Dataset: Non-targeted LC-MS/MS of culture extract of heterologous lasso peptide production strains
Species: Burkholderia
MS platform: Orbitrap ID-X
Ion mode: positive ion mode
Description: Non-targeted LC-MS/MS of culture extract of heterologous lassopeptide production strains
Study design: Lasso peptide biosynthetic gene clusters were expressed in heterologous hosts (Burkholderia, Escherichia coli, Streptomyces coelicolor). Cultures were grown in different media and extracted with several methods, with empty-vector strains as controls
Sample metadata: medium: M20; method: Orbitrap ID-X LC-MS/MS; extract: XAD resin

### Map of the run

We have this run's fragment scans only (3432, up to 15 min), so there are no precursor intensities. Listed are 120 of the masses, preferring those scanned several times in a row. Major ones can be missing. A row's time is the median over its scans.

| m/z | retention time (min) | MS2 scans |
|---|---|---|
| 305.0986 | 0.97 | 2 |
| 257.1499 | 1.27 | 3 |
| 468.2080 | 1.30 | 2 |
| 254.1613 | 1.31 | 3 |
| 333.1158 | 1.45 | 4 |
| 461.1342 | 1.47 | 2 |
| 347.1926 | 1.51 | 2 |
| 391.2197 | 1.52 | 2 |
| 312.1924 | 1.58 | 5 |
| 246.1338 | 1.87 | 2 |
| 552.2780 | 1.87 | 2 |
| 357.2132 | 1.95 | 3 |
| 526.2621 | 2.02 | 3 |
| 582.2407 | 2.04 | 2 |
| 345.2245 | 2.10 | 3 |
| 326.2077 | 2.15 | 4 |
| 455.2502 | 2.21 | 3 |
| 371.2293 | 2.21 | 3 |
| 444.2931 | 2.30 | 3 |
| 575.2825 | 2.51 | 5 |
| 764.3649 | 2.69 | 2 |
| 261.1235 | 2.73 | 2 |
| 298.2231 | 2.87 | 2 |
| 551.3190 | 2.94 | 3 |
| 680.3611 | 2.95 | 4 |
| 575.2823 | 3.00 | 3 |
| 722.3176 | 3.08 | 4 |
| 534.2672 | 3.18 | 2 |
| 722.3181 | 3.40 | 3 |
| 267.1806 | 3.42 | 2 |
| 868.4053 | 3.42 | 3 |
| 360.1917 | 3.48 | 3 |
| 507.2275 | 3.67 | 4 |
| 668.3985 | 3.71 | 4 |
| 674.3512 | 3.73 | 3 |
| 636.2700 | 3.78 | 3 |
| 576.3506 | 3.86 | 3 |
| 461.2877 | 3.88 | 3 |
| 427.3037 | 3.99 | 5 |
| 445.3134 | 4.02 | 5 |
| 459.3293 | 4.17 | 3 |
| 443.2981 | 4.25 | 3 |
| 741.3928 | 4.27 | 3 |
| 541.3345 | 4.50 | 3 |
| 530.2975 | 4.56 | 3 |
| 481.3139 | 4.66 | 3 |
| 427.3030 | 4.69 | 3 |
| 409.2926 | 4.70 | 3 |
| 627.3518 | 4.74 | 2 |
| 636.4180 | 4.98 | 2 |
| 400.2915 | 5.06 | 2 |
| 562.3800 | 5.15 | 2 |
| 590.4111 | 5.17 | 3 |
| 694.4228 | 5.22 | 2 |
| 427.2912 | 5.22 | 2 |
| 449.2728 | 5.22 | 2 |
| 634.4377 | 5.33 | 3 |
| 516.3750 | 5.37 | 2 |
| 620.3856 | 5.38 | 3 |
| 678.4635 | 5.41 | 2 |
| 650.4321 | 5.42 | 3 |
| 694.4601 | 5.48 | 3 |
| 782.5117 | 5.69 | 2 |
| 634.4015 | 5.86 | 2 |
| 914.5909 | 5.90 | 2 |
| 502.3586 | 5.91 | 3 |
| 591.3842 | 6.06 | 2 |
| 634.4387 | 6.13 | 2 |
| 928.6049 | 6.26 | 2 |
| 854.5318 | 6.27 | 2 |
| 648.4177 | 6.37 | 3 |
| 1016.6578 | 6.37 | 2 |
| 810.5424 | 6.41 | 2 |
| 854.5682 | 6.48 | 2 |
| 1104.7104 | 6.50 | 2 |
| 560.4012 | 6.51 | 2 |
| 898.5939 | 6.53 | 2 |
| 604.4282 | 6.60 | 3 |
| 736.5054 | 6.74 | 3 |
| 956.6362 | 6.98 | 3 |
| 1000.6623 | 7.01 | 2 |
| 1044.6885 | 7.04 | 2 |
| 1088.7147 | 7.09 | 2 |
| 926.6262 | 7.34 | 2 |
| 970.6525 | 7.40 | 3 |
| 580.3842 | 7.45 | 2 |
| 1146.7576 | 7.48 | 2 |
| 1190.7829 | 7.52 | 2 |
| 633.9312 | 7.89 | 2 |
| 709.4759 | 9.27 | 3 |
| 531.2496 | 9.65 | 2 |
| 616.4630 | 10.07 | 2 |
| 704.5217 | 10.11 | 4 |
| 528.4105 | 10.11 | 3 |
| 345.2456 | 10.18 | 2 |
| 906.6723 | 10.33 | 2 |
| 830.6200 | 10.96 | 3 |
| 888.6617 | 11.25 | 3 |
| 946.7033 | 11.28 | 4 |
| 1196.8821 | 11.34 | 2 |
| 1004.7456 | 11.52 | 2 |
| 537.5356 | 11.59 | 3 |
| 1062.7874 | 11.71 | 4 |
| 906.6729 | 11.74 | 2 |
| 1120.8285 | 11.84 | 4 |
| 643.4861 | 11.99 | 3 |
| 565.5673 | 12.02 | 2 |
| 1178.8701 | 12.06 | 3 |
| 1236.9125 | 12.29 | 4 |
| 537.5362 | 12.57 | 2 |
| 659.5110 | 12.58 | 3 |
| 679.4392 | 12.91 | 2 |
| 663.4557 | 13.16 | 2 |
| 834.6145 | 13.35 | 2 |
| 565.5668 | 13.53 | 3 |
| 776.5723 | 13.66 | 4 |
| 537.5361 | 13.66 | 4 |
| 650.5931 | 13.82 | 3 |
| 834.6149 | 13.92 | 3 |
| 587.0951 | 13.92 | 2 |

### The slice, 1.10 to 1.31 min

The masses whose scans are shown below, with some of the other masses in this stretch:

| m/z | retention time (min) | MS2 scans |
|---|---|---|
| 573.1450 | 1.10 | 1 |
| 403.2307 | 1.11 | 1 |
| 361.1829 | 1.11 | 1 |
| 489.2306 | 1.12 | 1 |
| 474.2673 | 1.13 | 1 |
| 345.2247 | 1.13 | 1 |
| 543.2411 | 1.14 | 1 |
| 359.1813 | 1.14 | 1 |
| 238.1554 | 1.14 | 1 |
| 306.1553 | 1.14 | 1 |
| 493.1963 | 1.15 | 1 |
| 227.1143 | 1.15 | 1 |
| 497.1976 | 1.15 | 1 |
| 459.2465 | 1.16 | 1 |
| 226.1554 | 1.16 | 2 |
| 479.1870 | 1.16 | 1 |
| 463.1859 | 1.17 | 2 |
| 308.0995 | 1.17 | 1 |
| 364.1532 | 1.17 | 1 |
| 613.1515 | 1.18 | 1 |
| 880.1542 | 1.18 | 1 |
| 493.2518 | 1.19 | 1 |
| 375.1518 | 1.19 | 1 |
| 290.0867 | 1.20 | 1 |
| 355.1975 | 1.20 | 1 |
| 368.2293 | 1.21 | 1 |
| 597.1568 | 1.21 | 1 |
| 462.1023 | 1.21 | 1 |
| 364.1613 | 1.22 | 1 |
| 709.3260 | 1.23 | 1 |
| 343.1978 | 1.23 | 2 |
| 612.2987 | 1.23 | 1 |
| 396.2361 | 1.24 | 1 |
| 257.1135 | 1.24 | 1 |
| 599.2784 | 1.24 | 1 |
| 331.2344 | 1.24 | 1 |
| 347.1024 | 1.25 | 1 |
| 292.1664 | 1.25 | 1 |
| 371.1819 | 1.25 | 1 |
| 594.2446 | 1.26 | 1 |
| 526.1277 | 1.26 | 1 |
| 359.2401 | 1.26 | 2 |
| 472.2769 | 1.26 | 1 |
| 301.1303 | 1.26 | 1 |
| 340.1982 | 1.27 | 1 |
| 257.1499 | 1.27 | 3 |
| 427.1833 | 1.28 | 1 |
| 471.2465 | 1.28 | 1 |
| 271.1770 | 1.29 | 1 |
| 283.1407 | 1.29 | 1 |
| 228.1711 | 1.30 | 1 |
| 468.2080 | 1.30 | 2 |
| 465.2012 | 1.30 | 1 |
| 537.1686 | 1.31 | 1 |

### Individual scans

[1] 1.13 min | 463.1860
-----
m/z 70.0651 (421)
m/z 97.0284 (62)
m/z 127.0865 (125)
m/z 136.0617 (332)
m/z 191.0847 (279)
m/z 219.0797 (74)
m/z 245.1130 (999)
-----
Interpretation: Composition C18H31N4O8S+; not identified further. (p = 0.97).
Peaks: m/z 245.1130 C10H17N2O5+ | m/z 127.0865 C6H11N2O+ | m/z 97.0284 C5H5O2+ | m/z 70.0651 C4H8N+

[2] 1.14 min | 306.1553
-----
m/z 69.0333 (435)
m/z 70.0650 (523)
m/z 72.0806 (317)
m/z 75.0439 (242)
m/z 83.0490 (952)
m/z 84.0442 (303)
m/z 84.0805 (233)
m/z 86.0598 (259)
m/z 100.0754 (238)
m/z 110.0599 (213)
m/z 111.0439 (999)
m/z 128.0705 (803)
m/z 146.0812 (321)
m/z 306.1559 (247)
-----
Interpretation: Tentative composition C13H24NO7+. (p = 0.56).
Peaks: m/z 306.1559 precursor | m/z 146.0812 C6H12NO3+ | m/z 128.0705 C6H10NO2+ | m/z 111.0439 C6H7O2+ | m/z 110.0599 C6H8NO+ | m/z 100.0754 C5H10NO+ | m/z 86.0598 C4H8NO+ | m/z 84.0805 C5H10N+ | m/z 84.0442 C4H6NO+ | m/z 83.0490 C5H7O+ | m/z 75.0439 C3H7O2+ | m/z 72.0806 C4H10N+ | m/z 70.0650 C4H8N+ | m/z 69.0333 C4H5O+

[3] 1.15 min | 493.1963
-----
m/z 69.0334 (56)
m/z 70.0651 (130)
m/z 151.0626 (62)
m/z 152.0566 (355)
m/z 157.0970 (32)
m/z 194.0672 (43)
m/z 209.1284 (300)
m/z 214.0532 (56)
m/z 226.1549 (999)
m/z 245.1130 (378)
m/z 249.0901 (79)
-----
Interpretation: Fragments with one fitting formula: 70.0651 C4H8N+, 69.0334 C4H5O+.

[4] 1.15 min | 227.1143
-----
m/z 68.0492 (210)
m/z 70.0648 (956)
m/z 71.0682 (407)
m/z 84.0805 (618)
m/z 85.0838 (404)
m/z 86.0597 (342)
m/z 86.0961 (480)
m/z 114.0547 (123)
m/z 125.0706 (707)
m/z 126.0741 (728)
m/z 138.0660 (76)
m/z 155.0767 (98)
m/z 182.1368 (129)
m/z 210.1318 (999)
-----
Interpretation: Tentative composition C9H15N4O3+. (p = 0.90).
Peaks: m/z 138.0660 C6H8N3O+ | m/z 125.0706 C6H9N2O+ | m/z 114.0547 C5H8NO2+ | m/z 86.0961 C5H12N+ | m/z 86.0597 C4H8NO+ | m/z 84.0805 C5H10N+ | m/z 70.0648 C4H8N+ | m/z 68.0492 C4H6N+

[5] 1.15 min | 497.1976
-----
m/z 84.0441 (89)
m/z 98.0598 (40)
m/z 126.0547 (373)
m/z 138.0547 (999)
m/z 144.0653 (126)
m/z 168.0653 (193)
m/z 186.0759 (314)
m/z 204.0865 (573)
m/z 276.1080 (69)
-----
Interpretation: Neutral formula C19H32N2O13 ([M+H]+); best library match (NAG)(NAM)-None, SMILES C1(CO)OC(O)C(NC(C)=O)C(OC(C)C(=O)O)C1OC1OC(CO)C(O)C(O)C1NC(C)=O.
Peaks: m/z 276.1080 C11H18NO7+ | m/z 204.0865 C8H14NO5+ HexNAc oxonium | m/z 186.0759 C8H12NO4+ | m/z 168.0653 C8H10NO3+ | m/z 144.0653 C6H10NO3+ | m/z 138.0547 C7H8NO2+ | m/z 126.0547 C6H8NO2+ | m/z 98.0598 C5H8NO+ | m/z 84.0441 C4H6NO+

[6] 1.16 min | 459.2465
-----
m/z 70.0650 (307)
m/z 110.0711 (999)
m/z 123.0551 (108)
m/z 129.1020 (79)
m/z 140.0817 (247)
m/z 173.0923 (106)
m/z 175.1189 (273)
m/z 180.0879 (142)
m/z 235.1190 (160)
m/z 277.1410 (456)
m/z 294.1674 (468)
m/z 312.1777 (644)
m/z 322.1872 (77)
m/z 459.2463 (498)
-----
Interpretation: Likely formula C21H30N8O4 ([M+H]+, ion C21H31N8O4+). (p = 0.75).
Possible structures for C21H30N8O4 [M+H]+ (probability): NC(N)=NCCCC(NC(=O)C(N)Cc1cnc[nH]1)C(=O)NC(Cc1ccccc1)C(=O)O (0.20) | NC(N)=NCCCC(N)C(=O)NC(Cc1cnc[nH]1)C(=O)NC(Cc1ccccc1)C(=O)O (0.18) | NC(N)=NCCCC(NC(=O)C(Cc1ccccc1)NC(=O)C(N)Cc1cnc[nH]1)C(=O)O (0.15) | NC(N)=NCCCC(NC(=O)C(Cc1cnc[nH]1)NC(=O)C(N)Cc1ccccc1)C(=O)O (0.05) | not listed (0.42)
Peaks: m/z 459.2463 precursor | m/z 322.1872 C15H24N5O3+ | m/z 312.1777 C12H22N7O3+ | m/z 294.1674 C12H20N7O2+ | m/z 277.1410 C12H17N6O2+ | m/z 235.1190 C11H15N4O2+ | m/z 180.0879 C7H10N5O+ | m/z 175.1189 C6H15N4O2+ | m/z 173.0923 C7H13N2O3+ | m/z 140.0817 C6H10N3O+ | m/z 129.1020 C6H13N2O+ | m/z 123.0551 C6H7N2O+ | m/z 110.0711 C5H8N3+ | m/z 70.0650 C4H8N+

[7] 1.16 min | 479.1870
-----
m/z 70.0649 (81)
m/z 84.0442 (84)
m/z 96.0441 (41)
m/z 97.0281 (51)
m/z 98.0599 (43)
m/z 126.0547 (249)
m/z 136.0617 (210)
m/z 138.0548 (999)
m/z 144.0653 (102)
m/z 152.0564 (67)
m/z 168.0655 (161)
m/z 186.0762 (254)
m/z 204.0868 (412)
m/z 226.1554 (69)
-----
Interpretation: Comes out with scan 5, and the two masses fit one molecule, C19H32N2O13, as [M+H]+ there and [M+H-H2O]+ here. [M+H-H2O]+ of C19H32N2O13; probably (NAG)(NAM)-None, CC(=O)NC1C(OC2C(CO)OC(O)C(NC(C)=O)C2OC(C)C(=O)O)OC(CO)C(O)C1O or a near isomer. (p = 0.80).
Possible structures (probability): (NAG)(NAM)-None, CC(=O)NC1C(OC2C(CO)OC(O)C(NC(C)=O)C2OC(C)C(=O)O)OC(CO)C(O)C1O as [M+H-H2O]+ (0.47) | (NAG)(anNAM)-None, CC(=O)NC1C(OC2C3COC(O3)C(NC(C)=O)C2OC(C)C(=O)O)OC(CO)C(O)C1O as [M+H]+ (0.07) | beta-MurNAc-(1->4)-GlcpNAc, CC(=O)NC1C(O)OC(CO)C(OC2OC(CO)C(O)C(OC(C)C(=O)O)C2NC(C)=O)C1O as [M+H-H2O]+ (0.07) | CC(=O)NC1C(OC(=O)C(C)OC2C(O)C(CO)OC(O)C2NC(C)=O)OC(CO)C(O)C1O as [M+H-H2O]+ (0.03) | not listed (0.36)
Peaks: m/z 204.0868 C8H14NO5+ | m/z 186.0762 C8H12NO4+ | m/z 168.0655 C8H10NO3+ | m/z 144.0653 C6H10NO3+ | m/z 138.0548 C7H8NO2+ | m/z 126.0547 C6H8NO2+ | m/z 98.0599 C5H8NO+ | m/z 97.0281 C5H5O2+ | m/z 96.0441 C5H6NO+ | m/z 84.0442 C4H6NO+ | m/z 70.0649 C4H8N+

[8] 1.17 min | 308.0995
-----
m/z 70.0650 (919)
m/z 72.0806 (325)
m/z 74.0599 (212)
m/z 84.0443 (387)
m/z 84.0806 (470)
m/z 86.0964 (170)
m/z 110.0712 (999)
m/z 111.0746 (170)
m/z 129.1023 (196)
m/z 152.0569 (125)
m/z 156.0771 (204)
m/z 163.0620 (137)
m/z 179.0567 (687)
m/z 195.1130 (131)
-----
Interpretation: Tentative composition C12H14N5O5+. A better scan would help confirm this. (p = 0.84).
Peaks: m/z 179.0567 C7H7N4O2+ | m/z 163.0620 C7H7N4O+ | m/z 156.0771 C6H10N3O2+ | m/z 152.0569 C5H6N5O+ | m/z 110.0712 C5H8N3+ | m/z 84.0806 C5H10N+ | m/z 84.0443 C4H6NO+ | m/z 74.0599 C3H8NO+ | m/z 72.0806 C4H10N+ | m/z 70.0650 C4H8N+

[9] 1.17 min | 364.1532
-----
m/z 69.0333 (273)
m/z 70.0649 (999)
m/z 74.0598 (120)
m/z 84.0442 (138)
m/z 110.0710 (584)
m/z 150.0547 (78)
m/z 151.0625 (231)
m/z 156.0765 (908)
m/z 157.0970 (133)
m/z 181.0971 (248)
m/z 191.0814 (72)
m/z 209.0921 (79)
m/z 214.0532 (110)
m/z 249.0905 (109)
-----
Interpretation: Fragments with one fitting formula: 157.0970 C7H13N2O2+, 156.0765 C6H10N3O2+, 110.0710 C5H8N3+, 84.0442 C4H6NO+, 74.0598 C3H8NO+, 70.0649 C4H8N+, 69.0333 C4H5O+. Formula candidates: C14H26N3O6S+ 0.10.

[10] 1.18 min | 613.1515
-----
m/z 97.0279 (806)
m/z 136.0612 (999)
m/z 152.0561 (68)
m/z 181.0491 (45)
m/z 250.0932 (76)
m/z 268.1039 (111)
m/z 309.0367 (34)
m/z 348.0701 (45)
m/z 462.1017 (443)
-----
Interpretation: Likely formula C20H25N10O11P ([M+H]+, ion C20H26N10O11P+). (p = 0.96). Likely class: Purine nucleotides.
Possible structures for C20H25N10O11P [M+H]+ (probability): Nc1nc2c(ncn2C2OC(CO)C(OP(=O)(O)OCC3OC(n4cnc5c(N)ncnc54)C(O)C3O)C2O)c(=O)[nH]1 (0.14) | Nc1nc2c(ncn2C2OC(CO)C(O)C2OP(=O)(O)OCC2OC(n3cnc4c(N)ncnc43)C(O)C2O)c(=O)[nH]1 (0.10) | Nc1nc2c(ncn2C2OC(COP(=O)(O)OC3C(CO)OC(n4cnc5c(N)ncnc54)C3O)C(O)C2O)c(=O)[nH]1 (0.08) | not listed (0.68)
Peaks: m/z 97.0279 C5H5O2+

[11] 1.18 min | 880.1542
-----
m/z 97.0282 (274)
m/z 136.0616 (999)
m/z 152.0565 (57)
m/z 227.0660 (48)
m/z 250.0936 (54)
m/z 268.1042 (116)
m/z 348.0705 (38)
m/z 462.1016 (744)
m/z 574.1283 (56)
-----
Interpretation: [M+H]+ of C28H35N9O20P2; a weak lead is Nc1ncnc2c1ncn2C1OC(CO)C(OP(=O)(O)OCC2OC(n3ccc(=O)[nH]c3=O)C(O)C2OP(=O)(O)OCC2OC(n3ccc(=O)[nH]c3=O)C(O)C2O)C1O or something close to it. (p = 0.52).
Peaks: m/z 152.0565 C5H6N5O+ | m/z 136.0616 C5H6N5+ | m/z 97.0282 C5H5O2+

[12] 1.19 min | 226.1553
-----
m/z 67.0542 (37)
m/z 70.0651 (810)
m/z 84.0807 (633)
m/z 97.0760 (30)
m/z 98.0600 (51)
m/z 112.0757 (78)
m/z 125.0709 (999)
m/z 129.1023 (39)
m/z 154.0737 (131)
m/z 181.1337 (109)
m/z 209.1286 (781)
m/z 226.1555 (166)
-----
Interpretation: Composition C11H20N3O2+; not identified further. (p = 0.99). Likely class: Carboxylic acids and derivatives.
Peaks: m/z 226.1555 precursor | m/z 209.1286 C11H17N2O2+ | m/z 181.1337 C10H17N2O+ | m/z 154.0737 C7H10N2O2+• | m/z 125.0709 C6H9N2O+ | m/z 112.0757 C6H10NO+ | m/z 98.0600 C5H8NO+ | m/z 84.0807 C5H10N+ | m/z 70.0651 C4H8N+

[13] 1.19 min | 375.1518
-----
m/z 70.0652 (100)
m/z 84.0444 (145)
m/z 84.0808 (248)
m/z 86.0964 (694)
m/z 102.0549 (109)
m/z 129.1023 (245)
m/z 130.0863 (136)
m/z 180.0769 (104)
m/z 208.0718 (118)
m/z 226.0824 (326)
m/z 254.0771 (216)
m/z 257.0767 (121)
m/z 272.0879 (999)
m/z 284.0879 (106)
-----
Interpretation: Neutral losses: C3H9NO2 to 284.0879. Fragments with one fitting formula: 130.0863 C6H12NO2+, 129.1023 C6H13N2O+, 102.0549 C4H8NO2+, 86.0964 C5H12N+, 84.0808 C5H10N+, 84.0444 C4H6NO+, 70.0652 C4H8N+. Formula candidates: C14H23N4O8+ 0.47.

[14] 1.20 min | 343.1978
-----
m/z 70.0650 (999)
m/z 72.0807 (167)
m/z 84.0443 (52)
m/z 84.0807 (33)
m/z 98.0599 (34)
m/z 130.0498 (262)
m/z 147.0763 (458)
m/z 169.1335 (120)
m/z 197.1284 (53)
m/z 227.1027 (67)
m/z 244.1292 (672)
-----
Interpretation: [M+H]+ of C15H26N4O5; probably Val-Pro-Gln, CC(C)C(N)C(=O)N1CCCC1C(=O)NC(CCC(N)=O)C(=O)O or a near isomer. (p = 0.70).
Peaks: m/z 244.1292 C10H18N3O4+ | m/z 227.1027 C10H15N2O4+ | m/z 197.1284 C10H17N2O2+ | m/z 169.1335 C9H17N2O+ | m/z 147.0763 C5H11N2O3+ | m/z 130.0498 C5H8NO3+ | m/z 84.0443 C4H6NO+ | m/z 72.0807 C4H10N+ | m/z 70.0650 C4H8N+

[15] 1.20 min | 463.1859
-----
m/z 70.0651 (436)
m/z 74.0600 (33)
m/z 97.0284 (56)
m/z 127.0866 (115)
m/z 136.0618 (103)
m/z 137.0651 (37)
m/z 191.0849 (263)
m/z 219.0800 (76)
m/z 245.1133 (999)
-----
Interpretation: Composition C18H31N4O8S+; not identified further. (p = 0.97). Likely class: Polypeptides.
Peaks: m/z 245.1133 C10H17N2O5+ | m/z 127.0866 C6H11N2O+ | m/z 97.0284 C5H5O2+ | m/z 70.0651 C4H8N+

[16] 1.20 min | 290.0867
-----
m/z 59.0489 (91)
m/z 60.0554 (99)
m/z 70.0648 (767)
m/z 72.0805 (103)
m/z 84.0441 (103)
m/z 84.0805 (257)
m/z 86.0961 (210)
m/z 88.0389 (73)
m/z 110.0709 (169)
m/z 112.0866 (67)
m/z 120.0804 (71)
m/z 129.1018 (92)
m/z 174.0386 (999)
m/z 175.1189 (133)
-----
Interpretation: Tentative composition C10H13N5NaO4+. (p = 0.69).
Possible structures for C10H13N5O4 [M+Na]+ (probability): 2'-Deoxyguanosine, N=c1nc(O)c2ncn(C3CC(O)C(CO)O3)c2[nH]1 (0.25) | not listed (0.75)
Peaks: m/z 174.0386 C5H5N5NaO+ | m/z 120.0804 C8H10N+ | m/z 112.0866 C5H10N3+ | m/z 110.0709 C5H8N3+ | m/z 88.0389 C3H6NO2+ | m/z 84.0805 C5H10N+ | m/z 84.0441 C4H6NO+ | m/z 72.0805 C4H10N+ | m/z 70.0648 C4H8N+ | m/z 59.0489 C3H7O+

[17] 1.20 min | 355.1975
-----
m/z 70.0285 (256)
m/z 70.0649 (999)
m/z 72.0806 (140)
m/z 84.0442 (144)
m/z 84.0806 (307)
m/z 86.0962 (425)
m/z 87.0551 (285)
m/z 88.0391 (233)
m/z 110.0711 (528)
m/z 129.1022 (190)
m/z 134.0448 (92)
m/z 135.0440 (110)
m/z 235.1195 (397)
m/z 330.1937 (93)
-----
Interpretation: Likely formula C16H26N4O5 ([M+H]+, ion C16H27N4O5+). (p = 0.84).
Peaks: m/z 235.1195 C11H15N4O2+ | m/z 135.0440 C8H7O2+ | m/z 134.0448 C4H8NO4+ | m/z 129.1022 C6H13N2O+ | m/z 110.0711 C5H8N3+ | m/z 88.0391 C3H6NO2+ | m/z 87.0551 C3H7N2O+ | m/z 86.0962 C5H12N+ | m/z 84.0806 C5H10N+ | m/z 84.0442 C4H6NO+ | m/z 72.0806 C4H10N+ | m/z 70.0649 C4H8N+ | m/z 70.0285 C3H4NO+

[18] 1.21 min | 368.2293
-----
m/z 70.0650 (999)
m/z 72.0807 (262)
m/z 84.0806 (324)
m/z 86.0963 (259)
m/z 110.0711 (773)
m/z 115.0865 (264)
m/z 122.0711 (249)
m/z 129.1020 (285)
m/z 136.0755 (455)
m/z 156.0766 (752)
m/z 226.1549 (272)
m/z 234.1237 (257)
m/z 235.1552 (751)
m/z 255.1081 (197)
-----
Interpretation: Fragments with one fitting formula: 156.0766 C6H10N3O2+, 136.0755 C8H10NO+, 122.0711 C6H8N3+, 115.0865 C5H11N2O+, 110.0711 C5H8N3+, 86.0963 C5H12N+, 84.0806 C5H10N+, 72.0807 C4H10N+, 70.0650 C4H8N+. Formula candidates: C17H30N5O4+ 0.43.

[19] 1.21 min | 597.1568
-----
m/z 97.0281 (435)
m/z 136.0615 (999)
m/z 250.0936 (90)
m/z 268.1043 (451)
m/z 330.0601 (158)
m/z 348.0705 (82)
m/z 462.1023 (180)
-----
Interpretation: [M+H]+ of C20H25N10O10P; a weak lead is Nc1ncnc2c1ncn2C1OC(COP(=O)(O)OC2C(CO)OC(n3cnc4c(N)ncnc43)C2O)C(O)C1O or something close to it. (p = 0.52).
Possible structures for C20H25N10O10P [M+H]+ (probability): Nc1ncnc2c1ncn2C1OC(COP(=O)(O)OC2C(CO)OC(n3cnc4c(N)ncnc43)C2O)C(O)C1O (0.32) | Nc1ncnc2c1ncn2C1OC(COP(=O)(O)OC2C(O)C(CO)OC2n2cnc3c(N)ncnc32)C(O)C1O (0.10) | Nc1ncnc2c1ncn2C1OC(COP(=O)(O)OCC2OC(n3cnc4c(N)ncnc43)C(O)C2O)C(O)C1O (0.04) | COC1OC(n2cnc3c(N)ncnc32)C(O)C1OP(=O)(O)OCC1OC(n2cnc3c(N)ncnc32)C(O)C1O (0.04) | not listed (0.50)
Peaks: m/z 250.0936 C10H12N5O3+ | m/z 136.0615 C5H6N5+ | m/z 97.0281 C5H5O2+

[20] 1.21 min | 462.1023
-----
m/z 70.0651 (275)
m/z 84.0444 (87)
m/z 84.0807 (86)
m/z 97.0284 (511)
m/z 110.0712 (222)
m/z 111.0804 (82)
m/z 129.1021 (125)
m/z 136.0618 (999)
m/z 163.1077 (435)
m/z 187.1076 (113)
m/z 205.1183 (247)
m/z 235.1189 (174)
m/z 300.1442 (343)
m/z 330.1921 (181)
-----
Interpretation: Fragments with one fitting formula: 163.1077 C6H15N2O3+, 136.0618 C5H6N5+, 129.1021 C6H13N2O+, 111.0804 C7H11O+, 110.0712 C5H8N3+, 97.0284 C5H5O2+, 84.0807 C5H10N+, 84.0444 C4H6NO+, 70.0651 C4H8N+. Formula candidates: C15H21N5O10P+ 0.44.

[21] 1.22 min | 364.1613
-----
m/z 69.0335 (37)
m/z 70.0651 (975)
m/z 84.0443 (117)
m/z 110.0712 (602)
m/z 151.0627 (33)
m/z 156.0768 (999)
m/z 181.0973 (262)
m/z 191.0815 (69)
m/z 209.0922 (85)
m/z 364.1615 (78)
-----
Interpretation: Likely formula C16H21N5O5 ([M+H]+, ion C16H22N5O5+). (p = 0.91).
Possible structures (probability): O=C1CCC(C(=O)N2CCCC2C(=O)NC(Cc2cnc[nH]2)C(=O)O)N1 as [M+H]+ (in silico) (0.17) | NC(CCC(=O)O)C(=O)N1CCCC1C(=O)NC(Cc1cnc[nH]1)C(=O)O as [M+H-H2O]+ (0.08) | O=C1CCC(C(=O)NC(CC2C=NC=N2)C(=O)N2CCCC2C(=O)O)N1 as [M+H]+ (0.03) | not listed (0.72)
Peaks: m/z 364.1615 precursor | m/z 209.0922 C10H13N2O3+ | m/z 191.0815 C10H11N2O2+ | m/z 181.0973 C9H13N2O2+ | m/z 156.0768 C6H10N3O2+ | m/z 110.0712 C5H8N3+ | m/z 84.0443 C4H6NO+ | m/z 70.0651 C4H8N+

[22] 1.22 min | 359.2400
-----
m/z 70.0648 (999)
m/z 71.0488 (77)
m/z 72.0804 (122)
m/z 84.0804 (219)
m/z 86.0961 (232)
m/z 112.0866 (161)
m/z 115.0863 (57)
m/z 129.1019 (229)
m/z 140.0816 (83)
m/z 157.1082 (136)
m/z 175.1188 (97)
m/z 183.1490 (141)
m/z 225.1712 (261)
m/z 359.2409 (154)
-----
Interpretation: Likely formula C15H30N6O4 ([M+H]+, ion C15H31N6O4+). (p = 0.98).
Possible structures for C15H30N6O4 [M+H]+ (probability): Arg-Leu-Ala, CC(C)CC(NC(=O)C(N)CCCN=C(N)N)C(=O)NC(C)C(=O)O (0.16) | Arg-Ile-Ala, CCC(C)C(NC(=O)C(N)CCCN=C(N)N)C(=O)NC(C)C(=O)O (0.09) | not listed (0.75)
Peaks: m/z 359.2409 precursor | m/z 225.1712 C11H21N4O+ | m/z 183.1490 C10H19N2O+ | m/z 175.1188 C6H15N4O2+ | m/z 157.1082 C6H13N4O+ | m/z 140.0816 C6H10N3O+ | m/z 129.1019 C6H13N2O+ | m/z 115.0863 C5H11N2O+ | m/z 112.0866 C5H10N3+ | m/z 86.0961 C5H12N+ | m/z 84.0804 C5H10N+ | m/z 72.0804 C4H10N+ | m/z 71.0488 C4H7O+ | m/z 70.0648 C4H8N+

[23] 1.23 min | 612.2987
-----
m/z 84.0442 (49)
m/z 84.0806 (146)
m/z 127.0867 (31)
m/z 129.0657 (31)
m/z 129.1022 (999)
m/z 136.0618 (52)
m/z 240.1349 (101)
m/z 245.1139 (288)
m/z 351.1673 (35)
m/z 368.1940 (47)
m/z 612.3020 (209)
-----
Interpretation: Fragments with one fitting formula: 136.0618 C5H6N5+, 129.1022 C6H13N2O+, 84.0806 C5H10N+.

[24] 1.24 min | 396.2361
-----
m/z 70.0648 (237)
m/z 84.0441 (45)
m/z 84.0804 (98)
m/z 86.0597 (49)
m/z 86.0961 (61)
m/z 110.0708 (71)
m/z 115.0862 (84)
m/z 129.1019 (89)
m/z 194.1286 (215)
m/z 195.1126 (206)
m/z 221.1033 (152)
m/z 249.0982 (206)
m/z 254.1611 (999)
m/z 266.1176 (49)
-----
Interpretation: Fragments with one fitting formula: 115.0862 C5H11N2O+, 110.0708 C5H8N3+, 86.0961 C5H12N+, 84.0804 C5H10N+, 70.0648 C4H8N+.

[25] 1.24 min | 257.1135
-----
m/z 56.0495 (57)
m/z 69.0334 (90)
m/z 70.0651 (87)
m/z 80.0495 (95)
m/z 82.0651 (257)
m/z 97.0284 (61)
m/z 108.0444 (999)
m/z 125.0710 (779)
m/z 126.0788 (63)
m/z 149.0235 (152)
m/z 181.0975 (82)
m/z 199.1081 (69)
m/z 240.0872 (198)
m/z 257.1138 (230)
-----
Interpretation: Tentatively 1-(beta-Ribofuranosyl)-1,4-dihydronicotinamide, NC(=O)C1=CN(C2OC(CO)C(O)C2O)C=CC1 (C11H16N2O5, [M+H]+). (p = 0.52).
Possible structures for C11H16N2O5 [M+H]+ (probability): 1-(beta-Ribofuranosyl)-1,4-dihydronicotinamide, NC(=O)C1=CN(C2OC(CO)C(O)C2O)C=CC1 (0.52) | not listed (0.48)
Peaks: m/z 257.1138 precursor | m/z 240.0872 C11H14NO5+ | m/z 199.1081 C9H15N2O3+ | m/z 181.0975 C9H13N2O2+ | m/z 149.0235 C8H5O3+ | m/z 125.0710 C6H9N2O+ | m/z 108.0444 C6H6NO+ | m/z 97.0284 C5H5O2+ | m/z 82.0651 C5H8N+ | m/z 80.0495 C5H6N+ | m/z 70.0651 C4H8N+ | m/z 69.0334 C4H5O+ | m/z 56.0495 C3H6N+

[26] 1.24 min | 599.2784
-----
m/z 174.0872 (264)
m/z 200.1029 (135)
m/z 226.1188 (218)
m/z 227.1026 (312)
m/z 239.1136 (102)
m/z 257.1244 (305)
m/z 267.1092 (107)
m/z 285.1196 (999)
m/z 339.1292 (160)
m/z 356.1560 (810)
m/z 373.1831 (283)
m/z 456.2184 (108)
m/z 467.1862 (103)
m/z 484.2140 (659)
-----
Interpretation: Likely formula C24H38N8O10 ([M+H]+, ion C24H39N8O10+). A better scan would help confirm this. (p = 0.71).
Peaks: m/z 484.2140 C19H30N7O8+ | m/z 456.2184 C18H30N7O7+ | m/z 257.1244 C10H17N4O4+ | m/z 239.1136 C10H15N4O3+ | m/z 227.1026 C10H15N2O4+ | m/z 226.1188 C10H16N3O3+ | m/z 200.1029 C8H14N3O3+ | m/z 174.0872 C6H12N3O3+

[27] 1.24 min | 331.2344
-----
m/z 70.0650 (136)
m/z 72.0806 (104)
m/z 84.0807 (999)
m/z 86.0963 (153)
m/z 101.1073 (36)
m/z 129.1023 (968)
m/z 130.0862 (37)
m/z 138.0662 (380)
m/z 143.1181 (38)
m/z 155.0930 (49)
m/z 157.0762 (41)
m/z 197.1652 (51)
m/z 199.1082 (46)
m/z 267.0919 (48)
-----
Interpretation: [M+H]+ of C15H30N4O4; a weak lead is Lys-Ala-Leu, CC(C)CC(NC(=O)C(C)NC(=O)C(N)CCCCN)C(=O)O or something close to it. (p = 0.52). Likely class: Polypeptides.
Peaks: m/z 199.1082 C9H15N2O3+ | m/z 197.1652 C11H21N2O+ | m/z 157.0762 C10H9N2+ | m/z 155.0930 C6H11N4O+ | m/z 138.0662 C6H8N3O+ | m/z 129.1023 C6H13N2O+ | m/z 86.0963 C5H12N+ | m/z 84.0807 C5H10N+ | m/z 72.0806 C4H10N+ | m/z 70.0650 C4H8N+

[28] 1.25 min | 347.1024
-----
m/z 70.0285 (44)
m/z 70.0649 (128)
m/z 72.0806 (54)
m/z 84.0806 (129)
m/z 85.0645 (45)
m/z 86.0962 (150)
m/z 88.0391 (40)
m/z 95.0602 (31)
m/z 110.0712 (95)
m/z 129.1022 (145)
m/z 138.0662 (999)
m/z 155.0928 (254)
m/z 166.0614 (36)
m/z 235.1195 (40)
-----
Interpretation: Fragments with one fitting formula: 155.0928 C6H11N4O+, 138.0662 C6H8N3O+, 129.1022 C6H13N2O+, 110.0712 C5H8N3+, 86.0962 C5H12N+, 84.0806 C5H10N+, 72.0806 C4H10N+, 70.0649 C4H8N+. Formula candidates: C12H19N4O6S+ 0.24.

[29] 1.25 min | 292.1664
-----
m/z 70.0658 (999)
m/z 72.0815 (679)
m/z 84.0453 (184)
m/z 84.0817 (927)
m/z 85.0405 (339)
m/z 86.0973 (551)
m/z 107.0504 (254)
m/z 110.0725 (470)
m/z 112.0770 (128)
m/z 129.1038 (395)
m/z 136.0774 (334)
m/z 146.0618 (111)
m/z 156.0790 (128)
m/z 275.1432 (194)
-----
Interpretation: Likely formula C15H21N3O3 ([M+H]+, ion C15H22N3O3+). A better scan would help confirm this. (p = 0.89).
Peaks: m/z 86.0973 C5H12N+ | m/z 85.0405 C3H5N2O+ | m/z 84.0817 C5H10N+ | m/z 84.0453 C4H6NO+ | m/z 72.0815 C4H10N+ | m/z 70.0658 C4H8N+

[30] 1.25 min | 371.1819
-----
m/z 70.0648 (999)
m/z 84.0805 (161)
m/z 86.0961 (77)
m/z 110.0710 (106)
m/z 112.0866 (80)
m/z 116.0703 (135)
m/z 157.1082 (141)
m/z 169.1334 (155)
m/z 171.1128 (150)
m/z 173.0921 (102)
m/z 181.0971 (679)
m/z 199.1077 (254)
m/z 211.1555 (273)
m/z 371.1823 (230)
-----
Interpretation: Fragments with one fitting formula: 173.0921 C7H13N2O3+, 171.1128 C8H15N2O2+, 169.1334 C9H17N2O+, 157.1082 C6H13N4O+, 116.0703 C5H10NO2+, 112.0866 C5H10N3+, 110.0710 C5H8N3+, 86.0961 C5H12N+, 84.0805 C5H10N+, 70.0648 C4H8N+.

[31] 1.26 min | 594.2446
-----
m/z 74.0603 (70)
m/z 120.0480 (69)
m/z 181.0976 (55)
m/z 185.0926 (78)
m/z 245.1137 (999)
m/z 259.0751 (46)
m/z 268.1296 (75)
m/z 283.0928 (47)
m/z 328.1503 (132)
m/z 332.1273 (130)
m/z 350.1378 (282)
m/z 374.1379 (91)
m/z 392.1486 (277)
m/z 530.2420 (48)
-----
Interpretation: Fragments with one fitting formula: 74.0603 C3H8NO+. Formula candidates: C31H36N3O9+ 0.09.

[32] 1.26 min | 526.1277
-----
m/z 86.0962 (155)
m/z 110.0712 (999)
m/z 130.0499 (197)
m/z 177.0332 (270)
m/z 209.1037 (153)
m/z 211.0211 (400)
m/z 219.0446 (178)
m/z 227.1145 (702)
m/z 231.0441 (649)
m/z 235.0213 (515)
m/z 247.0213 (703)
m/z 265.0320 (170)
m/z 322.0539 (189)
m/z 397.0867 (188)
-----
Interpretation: Fragments with one fitting formula: 130.0499 C5H8NO3+, 110.0712 C5H8N3+, 86.0962 C5H12N+. Formula candidates: C17H20N9O11+ 0.20.

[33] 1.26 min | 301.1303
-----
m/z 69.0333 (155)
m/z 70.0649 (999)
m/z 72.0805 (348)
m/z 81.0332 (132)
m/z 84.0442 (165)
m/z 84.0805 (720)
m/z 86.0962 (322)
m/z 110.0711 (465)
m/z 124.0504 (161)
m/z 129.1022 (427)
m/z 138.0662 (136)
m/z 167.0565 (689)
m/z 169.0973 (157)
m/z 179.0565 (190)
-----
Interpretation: Likely formula C15H16N4O3 ([M+H]+, ion C15H17N4O3+). A better scan would help confirm this. (p = 0.84).
Possible structures (probability): O=C1NC(Cc2cnc[nH]2)C(=O)NC1Cc1ccc(O)cc1 as [M+H]+ (in silico) (0.17) | YH dipeptide, NC(Cc1ccc(O)cc1)C(=O)NC(Cc1cnc[nH]1)C(=O)O as [M+H-H2O]+ (0.05) | not listed (0.78)
Peaks: m/z 179.0565 C7H7N4O2+ | m/z 169.0973 C8H13N2O2+ | m/z 167.0565 C6H7N4O2+ | m/z 138.0662 C6H8N3O+ | m/z 124.0504 C5H6N3O+ | m/z 110.0711 C5H8N3+ | m/z 86.0962 C5H12N+ | m/z 84.0805 C5H10N+ | m/z 84.0442 C4H6NO+ | m/z 81.0332 C5H5O+ | m/z 72.0805 C4H10N+ | m/z 70.0649 C4H8N+ | m/z 69.0333 C4H5O+

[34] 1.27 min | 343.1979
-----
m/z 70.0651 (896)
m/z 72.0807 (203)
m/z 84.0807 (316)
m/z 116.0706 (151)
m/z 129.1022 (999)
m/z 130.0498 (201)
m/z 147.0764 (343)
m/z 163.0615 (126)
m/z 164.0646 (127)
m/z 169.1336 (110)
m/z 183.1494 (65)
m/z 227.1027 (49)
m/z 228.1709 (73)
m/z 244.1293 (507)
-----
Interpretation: Likely formula C15H26N4O5 ([M+H]+, ion C15H27N4O5+). (p = 0.73).
Peaks: m/z 244.1293 C10H18N3O4+ | m/z 228.1709 C11H22N3O2+ | m/z 227.1027 C10H15N2O4+ | m/z 183.1494 C10H19N2O+ | m/z 169.1336 C9H17N2O+ | m/z 163.0615 C7H7N4O+ | m/z 147.0764 C5H11N2O3+ | m/z 130.0498 C5H8NO3+ | m/z 129.1022 C6H13N2O+ | m/z 116.0706 C5H10NO2+ | m/z 84.0807 C5H10N+ | m/z 72.0807 C4H10N+ | m/z 70.0651 C4H8N+

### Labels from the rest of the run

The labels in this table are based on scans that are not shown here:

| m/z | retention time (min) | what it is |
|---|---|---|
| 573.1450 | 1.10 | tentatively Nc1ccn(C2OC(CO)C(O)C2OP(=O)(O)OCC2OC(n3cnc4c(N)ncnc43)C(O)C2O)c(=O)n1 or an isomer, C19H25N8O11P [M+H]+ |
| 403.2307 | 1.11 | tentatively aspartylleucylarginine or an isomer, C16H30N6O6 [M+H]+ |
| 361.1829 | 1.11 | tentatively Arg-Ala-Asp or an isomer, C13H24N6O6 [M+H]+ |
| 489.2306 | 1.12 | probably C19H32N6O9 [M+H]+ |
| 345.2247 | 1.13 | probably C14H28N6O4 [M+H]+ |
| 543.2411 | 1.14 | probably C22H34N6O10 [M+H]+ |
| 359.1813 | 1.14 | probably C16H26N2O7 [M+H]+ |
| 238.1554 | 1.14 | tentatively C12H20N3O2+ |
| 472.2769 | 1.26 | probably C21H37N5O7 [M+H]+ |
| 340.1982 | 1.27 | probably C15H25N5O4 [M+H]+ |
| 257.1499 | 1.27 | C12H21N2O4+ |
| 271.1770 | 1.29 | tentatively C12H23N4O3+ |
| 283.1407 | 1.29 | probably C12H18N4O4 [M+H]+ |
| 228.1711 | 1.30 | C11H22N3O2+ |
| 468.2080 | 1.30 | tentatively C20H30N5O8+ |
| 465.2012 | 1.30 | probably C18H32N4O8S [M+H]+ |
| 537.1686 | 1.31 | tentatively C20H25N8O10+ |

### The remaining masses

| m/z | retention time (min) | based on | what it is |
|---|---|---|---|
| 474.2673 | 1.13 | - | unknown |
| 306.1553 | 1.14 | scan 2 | tentatively C13H24NO7+ |
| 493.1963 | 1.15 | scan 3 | unknown |
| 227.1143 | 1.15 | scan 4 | tentatively C9H15N4O3+ |
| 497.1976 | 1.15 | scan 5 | putatively (NAG)(NAM)-None, C19H32N2O13 [M+H]+ |
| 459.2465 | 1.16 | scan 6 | probably C21H30N8O4 [M+H]+ |
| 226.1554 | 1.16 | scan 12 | C11H20N3O2+ |
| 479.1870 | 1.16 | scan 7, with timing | probably [M+H-H2O]+ of the molecule that gives 497.1976 (putatively (NAG)(NAM)-None) |
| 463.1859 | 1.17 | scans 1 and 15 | C18H31N4O8S+ |
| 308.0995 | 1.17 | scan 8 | tentatively C12H14N5O5+ |
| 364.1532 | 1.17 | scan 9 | unknown |
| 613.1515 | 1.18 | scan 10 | probably C20H25N10O11P [M+H]+ |
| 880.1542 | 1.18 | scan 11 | tentatively Nc1ncnc2c1ncn2C1OC(CO)C(OP(=O)(O)OCC2OC(n3ccc(=O)[nH]c3=O)C(O)C2OP(=O)(O)OCC2OC(n3ccc(=O)[nH]c3=O)C(O)C2O)C1O or an isomer, C28H35N9O20P2 [M+H]+ |
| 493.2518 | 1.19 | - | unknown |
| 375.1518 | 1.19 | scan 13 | unknown |
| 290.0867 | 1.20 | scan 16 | tentatively C10H13N5NaO4+ |
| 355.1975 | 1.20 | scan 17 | probably C16H26N4O5 [M+H]+ |
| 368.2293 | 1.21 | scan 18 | unknown |
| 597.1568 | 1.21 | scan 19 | tentatively Nc1ncnc2c1ncn2C1OC(COP(=O)(O)OC2C(CO)OC(n3cnc4c(N)ncnc43)C2O)C(O)C1O or an isomer, C20H25N10O10P [M+H]+ |
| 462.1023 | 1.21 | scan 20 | unknown |
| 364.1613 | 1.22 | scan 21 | probably C16H21N5O5 [M+H]+ |
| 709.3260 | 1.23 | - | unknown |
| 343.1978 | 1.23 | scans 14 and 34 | likely Val-Pro-Gln or an isomer, C15H26N4O5 [M+H]+ |
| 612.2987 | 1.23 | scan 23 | unknown |
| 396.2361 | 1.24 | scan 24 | unknown |
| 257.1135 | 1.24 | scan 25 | tentatively 1-(beta-Ribofuranosyl)-1,4-dihydronicotinamide, C11H16N2O5 [M+H]+ |
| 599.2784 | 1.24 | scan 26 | probably C24H38N8O10 [M+H]+ |
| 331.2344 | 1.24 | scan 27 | tentatively Lys-Ala-Leu or an isomer, C15H30N4O4 [M+H]+ |
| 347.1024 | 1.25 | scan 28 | unknown |
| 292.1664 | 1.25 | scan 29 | probably C15H21N3O3 [M+H]+ |
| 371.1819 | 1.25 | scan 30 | unknown |
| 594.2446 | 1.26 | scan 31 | unknown |
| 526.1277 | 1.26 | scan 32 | unknown |
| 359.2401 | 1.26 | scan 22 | probably C15H30N6O4 [M+H]+ |
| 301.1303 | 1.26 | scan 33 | probably C15H16N4O3 [M+H]+ |
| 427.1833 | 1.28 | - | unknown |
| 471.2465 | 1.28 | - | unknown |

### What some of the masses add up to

- At 1.15 min, 2 masses probably come from one molecule, putatively (NAG)(NAM)-None (C19H32N2O13): 497.1976 [M+H]+ and 479.1870 [M+H-H2O]+.